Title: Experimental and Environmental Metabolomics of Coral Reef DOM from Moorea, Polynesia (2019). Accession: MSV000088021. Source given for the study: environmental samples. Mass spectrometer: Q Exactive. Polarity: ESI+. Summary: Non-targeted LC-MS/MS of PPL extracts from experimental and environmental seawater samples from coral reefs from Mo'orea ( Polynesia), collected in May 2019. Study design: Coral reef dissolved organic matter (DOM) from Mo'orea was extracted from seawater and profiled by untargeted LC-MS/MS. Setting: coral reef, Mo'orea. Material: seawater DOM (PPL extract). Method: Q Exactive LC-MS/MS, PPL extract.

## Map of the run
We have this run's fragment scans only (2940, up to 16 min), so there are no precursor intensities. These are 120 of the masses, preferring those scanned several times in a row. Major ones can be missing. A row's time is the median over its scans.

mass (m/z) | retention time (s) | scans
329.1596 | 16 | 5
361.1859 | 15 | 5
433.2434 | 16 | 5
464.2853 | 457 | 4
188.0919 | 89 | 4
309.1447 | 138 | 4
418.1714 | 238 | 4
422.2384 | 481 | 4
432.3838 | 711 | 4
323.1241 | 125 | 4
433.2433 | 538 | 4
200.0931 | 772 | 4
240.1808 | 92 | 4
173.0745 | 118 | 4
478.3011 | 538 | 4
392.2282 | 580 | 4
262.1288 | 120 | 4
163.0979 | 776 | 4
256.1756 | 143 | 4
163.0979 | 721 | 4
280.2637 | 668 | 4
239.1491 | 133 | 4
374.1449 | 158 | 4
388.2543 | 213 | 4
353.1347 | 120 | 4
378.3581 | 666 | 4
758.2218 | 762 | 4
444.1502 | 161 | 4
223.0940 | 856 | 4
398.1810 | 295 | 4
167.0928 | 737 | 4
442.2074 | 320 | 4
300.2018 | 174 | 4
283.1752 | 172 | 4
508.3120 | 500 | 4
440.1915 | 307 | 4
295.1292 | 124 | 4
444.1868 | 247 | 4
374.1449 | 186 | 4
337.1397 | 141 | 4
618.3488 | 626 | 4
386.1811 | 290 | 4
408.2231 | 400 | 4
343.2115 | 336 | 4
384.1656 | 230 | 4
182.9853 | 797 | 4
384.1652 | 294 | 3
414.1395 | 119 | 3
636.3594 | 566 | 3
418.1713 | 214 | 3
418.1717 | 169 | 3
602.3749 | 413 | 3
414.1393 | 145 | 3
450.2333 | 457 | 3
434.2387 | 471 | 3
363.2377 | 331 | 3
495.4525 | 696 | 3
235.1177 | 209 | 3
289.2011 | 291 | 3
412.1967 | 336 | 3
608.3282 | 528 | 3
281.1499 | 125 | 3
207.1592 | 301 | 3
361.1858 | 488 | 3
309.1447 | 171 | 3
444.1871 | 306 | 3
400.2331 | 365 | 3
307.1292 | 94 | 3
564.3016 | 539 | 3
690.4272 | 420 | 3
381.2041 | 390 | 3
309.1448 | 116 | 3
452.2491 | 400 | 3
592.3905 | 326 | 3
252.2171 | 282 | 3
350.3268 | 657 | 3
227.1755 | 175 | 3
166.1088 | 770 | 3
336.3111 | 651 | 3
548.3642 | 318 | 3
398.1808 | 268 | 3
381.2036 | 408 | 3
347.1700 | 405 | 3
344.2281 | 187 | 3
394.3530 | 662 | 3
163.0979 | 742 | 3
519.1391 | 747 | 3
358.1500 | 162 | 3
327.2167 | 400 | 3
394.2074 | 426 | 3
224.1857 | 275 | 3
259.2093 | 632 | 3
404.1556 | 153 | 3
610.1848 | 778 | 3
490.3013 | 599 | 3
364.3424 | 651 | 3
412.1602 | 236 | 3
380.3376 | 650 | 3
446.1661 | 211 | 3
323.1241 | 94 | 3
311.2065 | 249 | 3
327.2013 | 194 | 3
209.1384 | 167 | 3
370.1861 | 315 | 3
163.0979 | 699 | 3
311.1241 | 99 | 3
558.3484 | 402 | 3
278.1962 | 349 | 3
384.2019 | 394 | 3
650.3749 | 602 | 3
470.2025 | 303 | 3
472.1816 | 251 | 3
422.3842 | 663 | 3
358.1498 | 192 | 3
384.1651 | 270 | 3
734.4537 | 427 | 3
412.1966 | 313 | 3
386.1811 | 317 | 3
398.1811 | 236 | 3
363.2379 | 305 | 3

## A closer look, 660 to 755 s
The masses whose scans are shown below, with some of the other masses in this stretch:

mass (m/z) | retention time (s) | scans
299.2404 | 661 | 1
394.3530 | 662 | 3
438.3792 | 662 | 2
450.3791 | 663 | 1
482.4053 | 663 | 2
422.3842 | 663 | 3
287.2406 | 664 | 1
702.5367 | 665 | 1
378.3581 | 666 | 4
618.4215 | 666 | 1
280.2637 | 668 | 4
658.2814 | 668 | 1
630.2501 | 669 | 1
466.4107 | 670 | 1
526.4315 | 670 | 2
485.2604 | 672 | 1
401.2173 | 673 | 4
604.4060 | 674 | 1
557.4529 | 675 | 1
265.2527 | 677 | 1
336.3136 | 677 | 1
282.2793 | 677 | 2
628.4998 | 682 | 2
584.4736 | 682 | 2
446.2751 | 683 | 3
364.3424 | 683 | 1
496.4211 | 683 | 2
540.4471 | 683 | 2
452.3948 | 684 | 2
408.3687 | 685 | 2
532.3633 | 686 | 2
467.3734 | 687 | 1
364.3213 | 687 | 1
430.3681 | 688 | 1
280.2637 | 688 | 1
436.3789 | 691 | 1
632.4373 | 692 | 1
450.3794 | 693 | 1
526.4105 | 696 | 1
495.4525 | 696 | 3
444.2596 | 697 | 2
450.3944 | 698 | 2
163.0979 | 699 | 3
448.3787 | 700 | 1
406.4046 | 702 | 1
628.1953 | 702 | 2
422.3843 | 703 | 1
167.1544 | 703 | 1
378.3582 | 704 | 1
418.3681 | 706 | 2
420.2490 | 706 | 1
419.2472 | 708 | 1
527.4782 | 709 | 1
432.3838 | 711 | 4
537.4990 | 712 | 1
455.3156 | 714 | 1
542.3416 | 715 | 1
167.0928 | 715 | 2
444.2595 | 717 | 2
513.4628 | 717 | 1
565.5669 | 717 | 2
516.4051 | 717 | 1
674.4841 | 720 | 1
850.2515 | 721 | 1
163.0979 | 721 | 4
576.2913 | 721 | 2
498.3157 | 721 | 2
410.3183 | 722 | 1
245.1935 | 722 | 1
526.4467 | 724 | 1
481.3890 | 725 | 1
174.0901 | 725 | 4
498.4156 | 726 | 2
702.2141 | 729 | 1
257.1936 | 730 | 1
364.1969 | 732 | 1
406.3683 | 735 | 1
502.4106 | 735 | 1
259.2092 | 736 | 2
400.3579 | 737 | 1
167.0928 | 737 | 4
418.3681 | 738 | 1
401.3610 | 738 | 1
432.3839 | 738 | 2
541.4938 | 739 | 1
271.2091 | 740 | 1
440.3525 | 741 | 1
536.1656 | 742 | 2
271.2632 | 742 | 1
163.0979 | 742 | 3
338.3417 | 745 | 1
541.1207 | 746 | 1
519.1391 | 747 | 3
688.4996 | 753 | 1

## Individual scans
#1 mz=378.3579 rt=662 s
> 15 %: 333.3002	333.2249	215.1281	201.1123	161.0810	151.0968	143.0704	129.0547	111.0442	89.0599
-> Tentative composition C21H48NO4+.

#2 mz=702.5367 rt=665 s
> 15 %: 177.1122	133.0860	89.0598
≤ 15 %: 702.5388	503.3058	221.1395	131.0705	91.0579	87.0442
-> Tentative composition C35H76NO12+.
Possible structures for C35H72O12 [M+NH4]+ (probability):
CCCCCCCCCCCCCOCCOCCOCCOCCOCCOCCOCCOCCOCCOCCOCCO: 0.41
none of these: 0.59
Peak formulas, by exact mass:
702.5388: C35H76NO12+ (precursor)
503.3058: C22H47O12+ (loss of C13H29N)
177.1122: C8H17O4+
133.0860: C6H13O3+
131.0705: C6H11O3+
89.0598: C4H9O2+
87.0442: C4H7O2+

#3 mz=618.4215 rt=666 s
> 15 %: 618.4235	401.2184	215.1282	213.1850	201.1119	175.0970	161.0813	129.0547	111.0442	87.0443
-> Likely formula C32H56O10 ([M+NH4]+, ion C32H60NO10+).
Peak formulas, by exact mass:
618.4235: C32H60NO10+ (precursor)
401.2184: C20H33O8+
215.1282: C11H19O4+
213.1850: C13H25O2+
201.1119: C10H17O4+
175.0970: C8H15O4+
161.0813: C7H13O4+
111.0442: C6H7O2+
87.0443: C4H7O2+

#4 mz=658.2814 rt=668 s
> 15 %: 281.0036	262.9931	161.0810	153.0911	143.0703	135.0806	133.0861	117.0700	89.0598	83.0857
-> Small ions: 161.0810 C7H13O4+, 153.0911 C9H13O2+, 143.0703 C7H11O3+, 135.0806 C9H11O+, 133.0861 C6H13O3+, 117.0700 C9H9+, 89.0598 C4H9O2+, 83.0857 C6H11+. Often a marker: 133.0861 (polyethylene glycol unit), 89.0598 (polyethylene glycol unit); isomers are possible. No confident formula. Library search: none.

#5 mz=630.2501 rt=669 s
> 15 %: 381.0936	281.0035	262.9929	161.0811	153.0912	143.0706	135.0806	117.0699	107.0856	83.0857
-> Small ions: 161.0811 C7H13O4+, 153.0912 C9H13O2+, 143.0706 C7H11O3+, 135.0806 C9H11O+, 117.0699 C9H9+, 107.0856 C8H11+, 83.0857 C6H11+. Tentative formulas, best first: C27H40N3O14+ 0.45. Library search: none.

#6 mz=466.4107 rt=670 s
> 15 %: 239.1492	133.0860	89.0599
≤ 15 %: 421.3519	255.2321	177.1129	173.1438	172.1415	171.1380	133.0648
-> Likely formula C25H52O6 ([M+NH4]+, ion C25H56NO6+).
Possible structures for C25H52O6 [M+NH4]+ (probability):
CCCCCCCCCCCCCCCOCCOCCOCCOCCOCCO: 0.22
CCCCCCCCCCCCCC(C)OCCOCCOCCOCCOCCO (in silico): 0.04
none of these: 0.74
Peak formulas, by exact mass:
421.3519: C23H49O6+ (loss of C2H7N)
255.2321: C16H31O2+
239.1492: C10H23O6+
171.1380: C10H19O2+
133.0648: C9H9O+

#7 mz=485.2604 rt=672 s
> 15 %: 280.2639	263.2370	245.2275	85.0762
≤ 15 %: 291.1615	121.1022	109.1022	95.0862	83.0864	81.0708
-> Small ions: 85.0762 C4H9N2+. No confident formula. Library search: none.

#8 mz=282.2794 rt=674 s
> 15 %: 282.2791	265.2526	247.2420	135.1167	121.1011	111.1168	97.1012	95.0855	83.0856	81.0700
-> A weak lead: FA 18:1 amide, C18H35NO, [M+H]+.
Peak formulas, by exact mass:
282.2791: C18H36NO+ (precursor)
265.2526: C18H33O+ (loss of NH3)
247.2420: C18H31+ (loss of H2O + NH3)
135.1167: C10H15+
121.1011: C9H13+
111.1168: C8H15+ (loss of C10H21NO)
97.1012: C7H13+ (loss of C11H23NO)
95.0855: C7H11+ (loss of C11H25NO)
83.0856: C6H11+ (loss of C12H25NO)
81.0700: C6H9+

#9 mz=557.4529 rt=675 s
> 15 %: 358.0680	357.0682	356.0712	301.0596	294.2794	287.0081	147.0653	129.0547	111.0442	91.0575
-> Small ions: 147.0653 C6H11O4+, 111.0442 C6H7O2+. Tentative formulas, best first: C31H61N2O6+ 0.34. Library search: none.

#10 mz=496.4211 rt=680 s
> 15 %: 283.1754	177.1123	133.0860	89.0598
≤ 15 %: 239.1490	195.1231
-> Likely formula C26H54O7 ([M+NH4]+, ion C26H58NO7+).
Peak formulas, by exact mass:
283.1754: C12H27O7+
239.1490: C10H23O6+
195.1231: C8H19O5+

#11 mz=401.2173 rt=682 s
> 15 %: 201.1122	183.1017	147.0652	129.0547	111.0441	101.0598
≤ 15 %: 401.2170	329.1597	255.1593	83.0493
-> Composition C20H33O8+; not identified further.
Peak formulas, by exact mass:
401.2170: C20H33O8+ (precursor)
255.1593: C14H23O4+ (loss of C6H10O4)
201.1122: C10H17O4+
183.1017: C10H15O3+
147.0652: C6H11O4+
111.0441: C6H7O2+
101.0598: C5H9O2+
83.0493: C5H7O+

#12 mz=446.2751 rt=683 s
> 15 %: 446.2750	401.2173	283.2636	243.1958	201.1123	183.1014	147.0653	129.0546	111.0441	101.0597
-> Composition C22H40NO8+; not identified further.
Peak formulas, by exact mass:
446.2750: C22H40NO8+ (precursor)
401.2173: C20H33O8+ (loss of C2H7N)
283.2636: C18H35O2+ (loss of C4H5NO6)
243.1958: C14H27O3+
201.1123: C10H17O4+
183.1014: C10H15O3+
147.0653: C6H11O4+
111.0441: C6H7O2+
101.0597: C5H9O2+

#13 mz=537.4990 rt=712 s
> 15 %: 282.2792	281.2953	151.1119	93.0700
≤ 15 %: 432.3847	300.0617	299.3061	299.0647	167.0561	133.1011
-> Tentative composition C33H65N2O3+.
Peak formulas, by exact mass:
299.3061: C18H39N2O+
282.2792: C18H36NO+
281.2953: C18H37N2+
151.1119: C10H15O+
133.1011: C10H13+
93.0700: C7H9+

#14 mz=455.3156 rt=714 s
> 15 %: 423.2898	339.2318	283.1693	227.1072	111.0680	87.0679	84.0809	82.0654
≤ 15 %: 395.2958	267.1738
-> Mass differences fit CH4O to 423.2898, C2H4O2 to 395.2958. Small ions: 84.0809 C5H10N+, 82.0654 C5H8N+. Often a marker: 84.0809 (lysine or pipecolate immonium); isomers are possible. No confident formula. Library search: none.

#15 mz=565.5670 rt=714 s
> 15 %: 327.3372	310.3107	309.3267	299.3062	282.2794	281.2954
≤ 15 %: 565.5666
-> [M+H]+ of C36H72N2O2; probably N-[2-(hexadecanoylamino)ethyl]octadecanamide, CCCCCCCCCCCCCCCCCC(=O)NCCNC(=O)CCCCCCCCCCCCCCC or a near isomer.
Peak formulas, by exact mass:
565.5666: C36H73N2O2+ (precursor)
327.3372: C20H43N2O+
310.3107: C20H40NO+
309.3267: C20H41N2+
299.3062: C18H39N2O+
282.2794: C18H36NO+
281.2954: C18H37N2+

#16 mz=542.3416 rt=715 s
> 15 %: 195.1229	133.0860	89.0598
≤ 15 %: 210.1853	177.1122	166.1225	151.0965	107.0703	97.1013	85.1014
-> Small ions: 151.0965 C6H15O4+, 133.0860 C6H13O3+, 107.0703 C4H11O3+, 89.0598 C4H9O2+. Often a marker: 133.0860 (polyethylene glycol unit), 89.0598 (polyethylene glycol unit); isomers are possible. No confident formula. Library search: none.

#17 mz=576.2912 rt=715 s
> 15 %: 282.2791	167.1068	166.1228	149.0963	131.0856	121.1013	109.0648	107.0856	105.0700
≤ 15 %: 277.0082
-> Small ions: 167.1068 C10H15O2+, 166.1228 C10H16NO+, 149.0963 C10H13O+, 131.0856 C10H11+, 121.1013 C9H13+, 109.0648 C7H9O+, 107.0856 C8H11+, 105.0700 C8H9+. Tentative formulas, best first: C25H48NNaO10P+ 0.09. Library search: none.

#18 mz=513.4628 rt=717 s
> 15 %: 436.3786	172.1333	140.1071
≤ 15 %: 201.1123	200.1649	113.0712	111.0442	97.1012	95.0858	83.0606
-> Tentative composition C30H61N2O4+. Another ion of the same compound would help confirm this.
Peak formulas, by exact mass:
436.3786: C27H50NO3+
201.1123: C10H17O4+
200.1649: C11H22NO2+
172.1333: C9H18NO2+
140.1071: C8H14NO+
111.0442: C6H7O2+
97.1012: C7H13+
95.0858: C7H11+

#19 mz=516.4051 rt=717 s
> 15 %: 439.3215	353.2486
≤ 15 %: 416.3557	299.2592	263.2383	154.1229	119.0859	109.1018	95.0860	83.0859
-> Tentative composition C32H54NO4+.
Peak formulas, by exact mass:
439.3215: C29H43O3+
299.2592: C18H35O3+
154.1229: C9H16NO+
119.0859: C9H11+
109.1018: C8H13+
95.0860: C7H11+

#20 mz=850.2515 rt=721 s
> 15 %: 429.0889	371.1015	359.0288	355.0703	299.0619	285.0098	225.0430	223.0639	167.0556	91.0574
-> Reads as siloxane background ion.

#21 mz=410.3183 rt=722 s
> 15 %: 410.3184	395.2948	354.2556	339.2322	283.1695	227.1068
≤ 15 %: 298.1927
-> Mass differences fit C4H8 to 354.2556. Tentative formulas, best first: C24H45NO2P+ 0.10. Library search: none.

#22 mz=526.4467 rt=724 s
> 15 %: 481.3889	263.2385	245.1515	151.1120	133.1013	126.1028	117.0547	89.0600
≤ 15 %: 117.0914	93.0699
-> Tentative composition C31H60NO5+. This scan alone may not settle the call.
Peak formulas, by exact mass:
481.3889: C29H53O5+ (loss of C2H7N)
151.1120: C10H15O+
133.1013: C10H13+
117.0914: C6H13O2+
117.0547: C5H9O3+
93.0699: C7H9+

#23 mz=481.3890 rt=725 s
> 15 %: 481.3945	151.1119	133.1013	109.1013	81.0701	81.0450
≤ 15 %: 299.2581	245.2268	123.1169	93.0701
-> Tentative composition C29H53O5+. Another ion of the same compound would help confirm this.
Peak formulas, by exact mass:
481.3945: C29H53O5+ (precursor)
299.2581: C18H35O3+ (loss of C11H18O2)
245.2268: C18H29+
151.1119: C10H15O+
133.1013: C10H13+
123.1169: C9H15+
109.1013: C8H13+
93.0701: C7H9+
81.0701: C6H9+

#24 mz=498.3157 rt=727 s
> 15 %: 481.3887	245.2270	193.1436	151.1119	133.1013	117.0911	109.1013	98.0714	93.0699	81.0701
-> Small ions: 151.1119 C10H15O+, 133.1013 C10H13+, 117.0911 C6H13O2+, 109.1013 C8H13+, 98.0714 C4H8N3+, 93.0699 C7H9+, 81.0701 C6H9+. No confident formula. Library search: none.

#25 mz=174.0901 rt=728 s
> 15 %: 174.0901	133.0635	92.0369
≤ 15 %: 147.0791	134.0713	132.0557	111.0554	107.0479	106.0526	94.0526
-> Mass differences fit HCN to 147.0791. Small ions: 134.0713 C7H8N3+, 132.0557 C7H6N3+. No confident formula. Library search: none.

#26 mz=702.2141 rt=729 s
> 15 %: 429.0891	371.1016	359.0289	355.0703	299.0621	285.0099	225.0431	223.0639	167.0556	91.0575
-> Reads as siloxane background ion.

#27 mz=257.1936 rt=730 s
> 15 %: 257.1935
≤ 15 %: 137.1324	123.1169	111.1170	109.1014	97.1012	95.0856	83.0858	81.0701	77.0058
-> Likely formula C15H28OS ([M+H]+, ion C15H29OS+).
Peak formulas, by exact mass:
257.1935: C15H29OS+ (precursor)
137.1324: C10H17+ (loss of C5H12OS)
123.1169: C9H15+ (loss of C6H14OS)
111.1170: C8H15+ (loss of C7H14OS)
109.1014: C8H13+ (loss of C7H16OS)
97.1012: C7H13+ (loss of C8H16OS)
95.0856: C7H11+ (loss of C8H18OS)
83.0858: C6H11+ (loss of C9H18OS)
81.0701: C6H9+ (loss of C9H20OS)
77.0058: C2H5OS+ (loss of C13H24)

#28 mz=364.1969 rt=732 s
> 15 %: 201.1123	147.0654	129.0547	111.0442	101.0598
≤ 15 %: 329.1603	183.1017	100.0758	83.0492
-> Tentatively 6-[4-(5-carboxypentanoyloxy)butoxy]-6-oxohexanoic acid, O=C(O)CCCCC(=O)OCCCCOC(=O)CCCCC(=O)O or a related isomer (C16H26O8, [M+NH4]+). Class: Carboxylic acids and derivatives.
Possible structures for C16H26O8 [M+NH4]+ (probability):
6-[4-(5-carboxypentanoyloxy)butoxy]-6-oxohexanoic acid, O=C(O)CCCCC(=O)OCCCCOC(=O)CCCCC(=O)O: 0.37
6-[3-(5-carboxypentanoyloxy)butoxy]-6-oxohexanoic acid, CC(CCOC(=O)CCCCC(=O)O)OC(=O)CCCCC(=O)O: 0.15
none of these: 0.48
Peak formulas, by exact mass:
329.1603: C16H25O7+ (loss of H2O + NH3)
201.1123: C10H17O4+ (loss of C6H13NO4)
183.1017: C10H15O3+ (loss of C6H15NO5)
147.0654: C6H11O4+
111.0442: C6H7O2+
101.0598: C5H9O2+

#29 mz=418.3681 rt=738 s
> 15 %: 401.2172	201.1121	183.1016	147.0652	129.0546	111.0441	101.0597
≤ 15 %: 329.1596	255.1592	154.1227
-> Composition C27H48NO2+; not identified further. This scan alone may not settle the call. Much of the strong signal is not assigned to this ion.

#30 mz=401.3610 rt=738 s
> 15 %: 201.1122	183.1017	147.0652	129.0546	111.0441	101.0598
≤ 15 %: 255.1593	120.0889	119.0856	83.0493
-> Composition C27H46NO+; not identified further. The selected precursor is its M+1 isotope peak.

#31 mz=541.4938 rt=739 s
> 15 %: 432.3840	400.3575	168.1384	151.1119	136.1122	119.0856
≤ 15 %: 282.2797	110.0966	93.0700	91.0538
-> Tentative formulas, best first: C32H65N2O4+ 0.65. Under C32H65N2O4+: fragments: 282.2797 C18H36NO+, 168.1384 C10H18NO+, 151.1119 C10H15O+, 136.1122 C9H14N+, 119.0856 C9H11+, 110.0966 C7H12N+, 93.0700 C7H9+, 91.0538 C7H7+. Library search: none.

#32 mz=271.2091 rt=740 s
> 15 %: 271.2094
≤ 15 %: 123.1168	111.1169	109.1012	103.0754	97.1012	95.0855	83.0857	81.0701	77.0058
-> Likely formula C16H30OS ([M+H]+, ion C16H31OS+). This scan alone may not settle the call.
Peak formulas, by exact mass:
271.2094: C16H31OS+ (precursor)
123.1168: C9H15+ (loss of C7H16OS)
111.1169: C8H15+ (loss of C8H16OS)
109.1012: C8H13+ (loss of C8H18OS)
97.1012: C7H13+ (loss of C9H18OS)
95.0855: C7H11+ (loss of C9H20OS)
83.0857: C6H11+ (loss of C10H20OS)
81.0701: C6H9+ (loss of C10H22OS)
77.0058: C2H5OS+ (loss of C14H26)

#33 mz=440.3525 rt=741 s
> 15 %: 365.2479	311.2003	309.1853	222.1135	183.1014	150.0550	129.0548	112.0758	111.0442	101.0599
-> Tentative composition C29H46NO2+. Another ion of the same compound would help confirm this.

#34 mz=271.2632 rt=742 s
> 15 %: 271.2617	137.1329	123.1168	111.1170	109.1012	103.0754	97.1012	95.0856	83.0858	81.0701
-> A weak lead: FA 16:0 methyl ester, C17H34O2, [M+H]+.
Peak formulas, by exact mass:
271.2617: C17H35O2+ (precursor)
137.1329: C10H17+
123.1168: C9H15+
111.1170: C8H15+ (loss of C9H20O2)
109.1012: C8H13+
103.0754: C5H11O2+ (loss of C12H24)
97.1012: C7H13+ (loss of C10H22O2)
95.0856: C7H11+
83.0858: C6H11+ (loss of C11H24O2)
81.0701: C6H9+

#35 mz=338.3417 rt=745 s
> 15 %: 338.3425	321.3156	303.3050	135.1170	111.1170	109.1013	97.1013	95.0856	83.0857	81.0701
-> Likely formula C22H43NO ([M+H]+, ion C22H44NO+).
Peak formulas, by exact mass:
338.3425: C22H44NO+ (precursor)
321.3156: C22H41O+ (loss of NH3)
303.3050: C22H39+ (loss of H2O + NH3)
135.1170: C10H15+
111.1170: C8H15+
109.1013: C8H13+
97.1013: C7H13+
95.0856: C7H11+
83.0857: C6H11+
81.0701: C6H9+

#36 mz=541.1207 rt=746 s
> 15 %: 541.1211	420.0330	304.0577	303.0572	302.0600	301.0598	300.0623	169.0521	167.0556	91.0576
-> No confident formula. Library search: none.

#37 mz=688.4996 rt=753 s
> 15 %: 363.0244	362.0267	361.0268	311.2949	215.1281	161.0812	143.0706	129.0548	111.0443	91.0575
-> Small ions: 161.0812 C7H13O4+, 143.0706 C7H11O3+, 111.0443 C6H7O2+. No confident formula. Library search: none.

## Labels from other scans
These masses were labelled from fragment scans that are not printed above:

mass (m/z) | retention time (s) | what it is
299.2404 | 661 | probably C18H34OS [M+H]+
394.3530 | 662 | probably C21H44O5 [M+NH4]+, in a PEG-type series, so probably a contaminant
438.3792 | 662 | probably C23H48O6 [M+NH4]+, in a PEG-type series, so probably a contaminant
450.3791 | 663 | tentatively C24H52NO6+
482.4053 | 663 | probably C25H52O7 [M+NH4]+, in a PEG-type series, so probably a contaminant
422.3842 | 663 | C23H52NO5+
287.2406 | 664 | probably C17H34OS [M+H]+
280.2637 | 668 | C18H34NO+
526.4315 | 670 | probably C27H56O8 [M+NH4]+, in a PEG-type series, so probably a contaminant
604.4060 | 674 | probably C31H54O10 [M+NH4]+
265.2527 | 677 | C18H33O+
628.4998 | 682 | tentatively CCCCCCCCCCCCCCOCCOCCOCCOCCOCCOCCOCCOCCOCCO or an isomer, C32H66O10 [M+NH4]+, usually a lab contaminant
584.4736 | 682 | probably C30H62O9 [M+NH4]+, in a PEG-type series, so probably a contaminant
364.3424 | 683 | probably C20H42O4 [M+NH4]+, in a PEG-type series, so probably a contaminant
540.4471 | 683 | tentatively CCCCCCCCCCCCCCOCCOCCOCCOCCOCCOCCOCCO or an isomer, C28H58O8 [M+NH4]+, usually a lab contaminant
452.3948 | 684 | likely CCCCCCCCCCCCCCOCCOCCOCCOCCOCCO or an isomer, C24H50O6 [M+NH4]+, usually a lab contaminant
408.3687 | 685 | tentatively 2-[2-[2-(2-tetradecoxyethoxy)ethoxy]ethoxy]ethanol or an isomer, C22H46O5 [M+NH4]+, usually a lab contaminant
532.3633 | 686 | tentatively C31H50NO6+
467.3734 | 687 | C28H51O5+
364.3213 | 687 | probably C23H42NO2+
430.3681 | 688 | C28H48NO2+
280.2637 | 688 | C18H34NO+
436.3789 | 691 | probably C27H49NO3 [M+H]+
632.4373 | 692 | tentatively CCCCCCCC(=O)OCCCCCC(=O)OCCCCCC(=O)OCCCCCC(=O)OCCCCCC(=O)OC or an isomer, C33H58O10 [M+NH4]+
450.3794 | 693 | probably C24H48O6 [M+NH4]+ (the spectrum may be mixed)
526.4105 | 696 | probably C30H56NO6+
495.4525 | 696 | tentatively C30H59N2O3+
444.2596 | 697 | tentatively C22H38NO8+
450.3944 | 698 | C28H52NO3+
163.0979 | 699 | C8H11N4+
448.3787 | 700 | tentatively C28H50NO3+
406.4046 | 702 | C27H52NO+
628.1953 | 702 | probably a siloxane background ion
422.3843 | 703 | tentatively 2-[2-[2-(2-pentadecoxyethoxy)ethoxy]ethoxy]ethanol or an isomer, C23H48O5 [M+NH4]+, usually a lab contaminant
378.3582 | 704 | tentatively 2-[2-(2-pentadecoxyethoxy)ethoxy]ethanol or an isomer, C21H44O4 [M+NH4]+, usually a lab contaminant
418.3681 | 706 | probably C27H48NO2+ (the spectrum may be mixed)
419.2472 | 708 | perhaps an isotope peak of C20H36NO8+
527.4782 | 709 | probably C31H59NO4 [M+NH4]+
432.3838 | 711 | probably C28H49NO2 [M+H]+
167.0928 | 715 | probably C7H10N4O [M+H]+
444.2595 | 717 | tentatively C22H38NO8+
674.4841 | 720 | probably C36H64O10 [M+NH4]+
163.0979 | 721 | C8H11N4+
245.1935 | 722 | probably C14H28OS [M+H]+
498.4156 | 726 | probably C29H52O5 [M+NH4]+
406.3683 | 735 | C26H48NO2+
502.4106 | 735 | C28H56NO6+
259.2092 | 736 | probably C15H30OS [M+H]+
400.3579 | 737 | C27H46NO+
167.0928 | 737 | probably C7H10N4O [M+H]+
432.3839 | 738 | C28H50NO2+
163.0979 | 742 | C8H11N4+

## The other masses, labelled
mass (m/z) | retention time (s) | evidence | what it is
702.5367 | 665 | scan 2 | tentatively C35H76NO12+
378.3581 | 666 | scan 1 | tentatively C21H48NO4+
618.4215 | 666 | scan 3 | probably C32H56O10 [M+NH4]+
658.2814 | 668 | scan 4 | not assigned
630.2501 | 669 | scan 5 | not assigned
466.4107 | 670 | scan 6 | probably C25H52O6 [M+NH4]+
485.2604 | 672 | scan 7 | not assigned
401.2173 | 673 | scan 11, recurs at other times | C20H33O8+ (perhaps background, or a peak's tail)
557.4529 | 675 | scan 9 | not assigned
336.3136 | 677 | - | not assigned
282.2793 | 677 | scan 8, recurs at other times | tentatively FA 18:1 amide, C18H35NO [M+H]+, usually a lab contaminant (perhaps background, or a peak's tail)
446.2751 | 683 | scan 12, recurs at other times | C22H40NO8+ (perhaps background, or a peak's tail)
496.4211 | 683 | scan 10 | probably C26H54O7 [M+NH4]+, in a PEG-type series, so probably a contaminant
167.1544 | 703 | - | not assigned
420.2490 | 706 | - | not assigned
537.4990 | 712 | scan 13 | tentatively C33H65N2O3+
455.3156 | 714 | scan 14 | not assigned
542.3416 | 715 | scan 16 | not assigned
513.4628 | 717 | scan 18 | tentatively C30H61N2O4+
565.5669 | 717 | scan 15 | likely N-[2-(hexadecanoylamino)ethyl]octadecanamide or an isomer, C36H72N2O2 [M+H]+, usually a lab contaminant
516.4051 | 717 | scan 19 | tentatively C32H54NO4+
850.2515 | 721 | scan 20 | probably a siloxane background ion
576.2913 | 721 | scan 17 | not assigned
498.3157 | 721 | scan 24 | not assigned
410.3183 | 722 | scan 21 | not assigned
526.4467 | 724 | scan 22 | tentatively C31H60NO5+
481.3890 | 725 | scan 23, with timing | probably [M+H]+ of the molecule that gives 498.4156 (C29H52O5)
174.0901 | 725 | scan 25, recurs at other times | not assigned (perhaps background, or a peak's tail)
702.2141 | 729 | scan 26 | probably a siloxane background ion
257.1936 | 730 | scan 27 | probably C15H28OS [M+H]+
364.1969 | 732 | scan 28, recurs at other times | tentatively 6-[4-(5-carboxypentanoyloxy)butoxy]-6-oxohexanoic acid or an isomer, C16H26O8 [M+NH4]+, usually a lab contaminant (perhaps background, or a peak's tail)
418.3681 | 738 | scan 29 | probably C27H48NO2+ (the spectrum may be mixed)
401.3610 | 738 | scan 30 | perhaps an isotope peak of C27H46NO+
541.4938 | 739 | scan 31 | not assigned
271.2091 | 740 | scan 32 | probably C16H30OS [M+H]+
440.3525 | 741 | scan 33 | tentatively C29H46NO2+
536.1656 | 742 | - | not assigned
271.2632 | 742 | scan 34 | tentatively FA 16:0 methyl ester, C17H34O2 [M+H]+
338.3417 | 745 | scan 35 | probably C22H43NO [M+H]+
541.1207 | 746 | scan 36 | not assigned
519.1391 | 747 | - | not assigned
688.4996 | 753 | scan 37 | not assigned

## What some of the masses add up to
- At 726 s, 2 masses probably come from one molecule, C29H52O5: 498.4156 [M+NH4]+ and 481.3890 [M+H]+.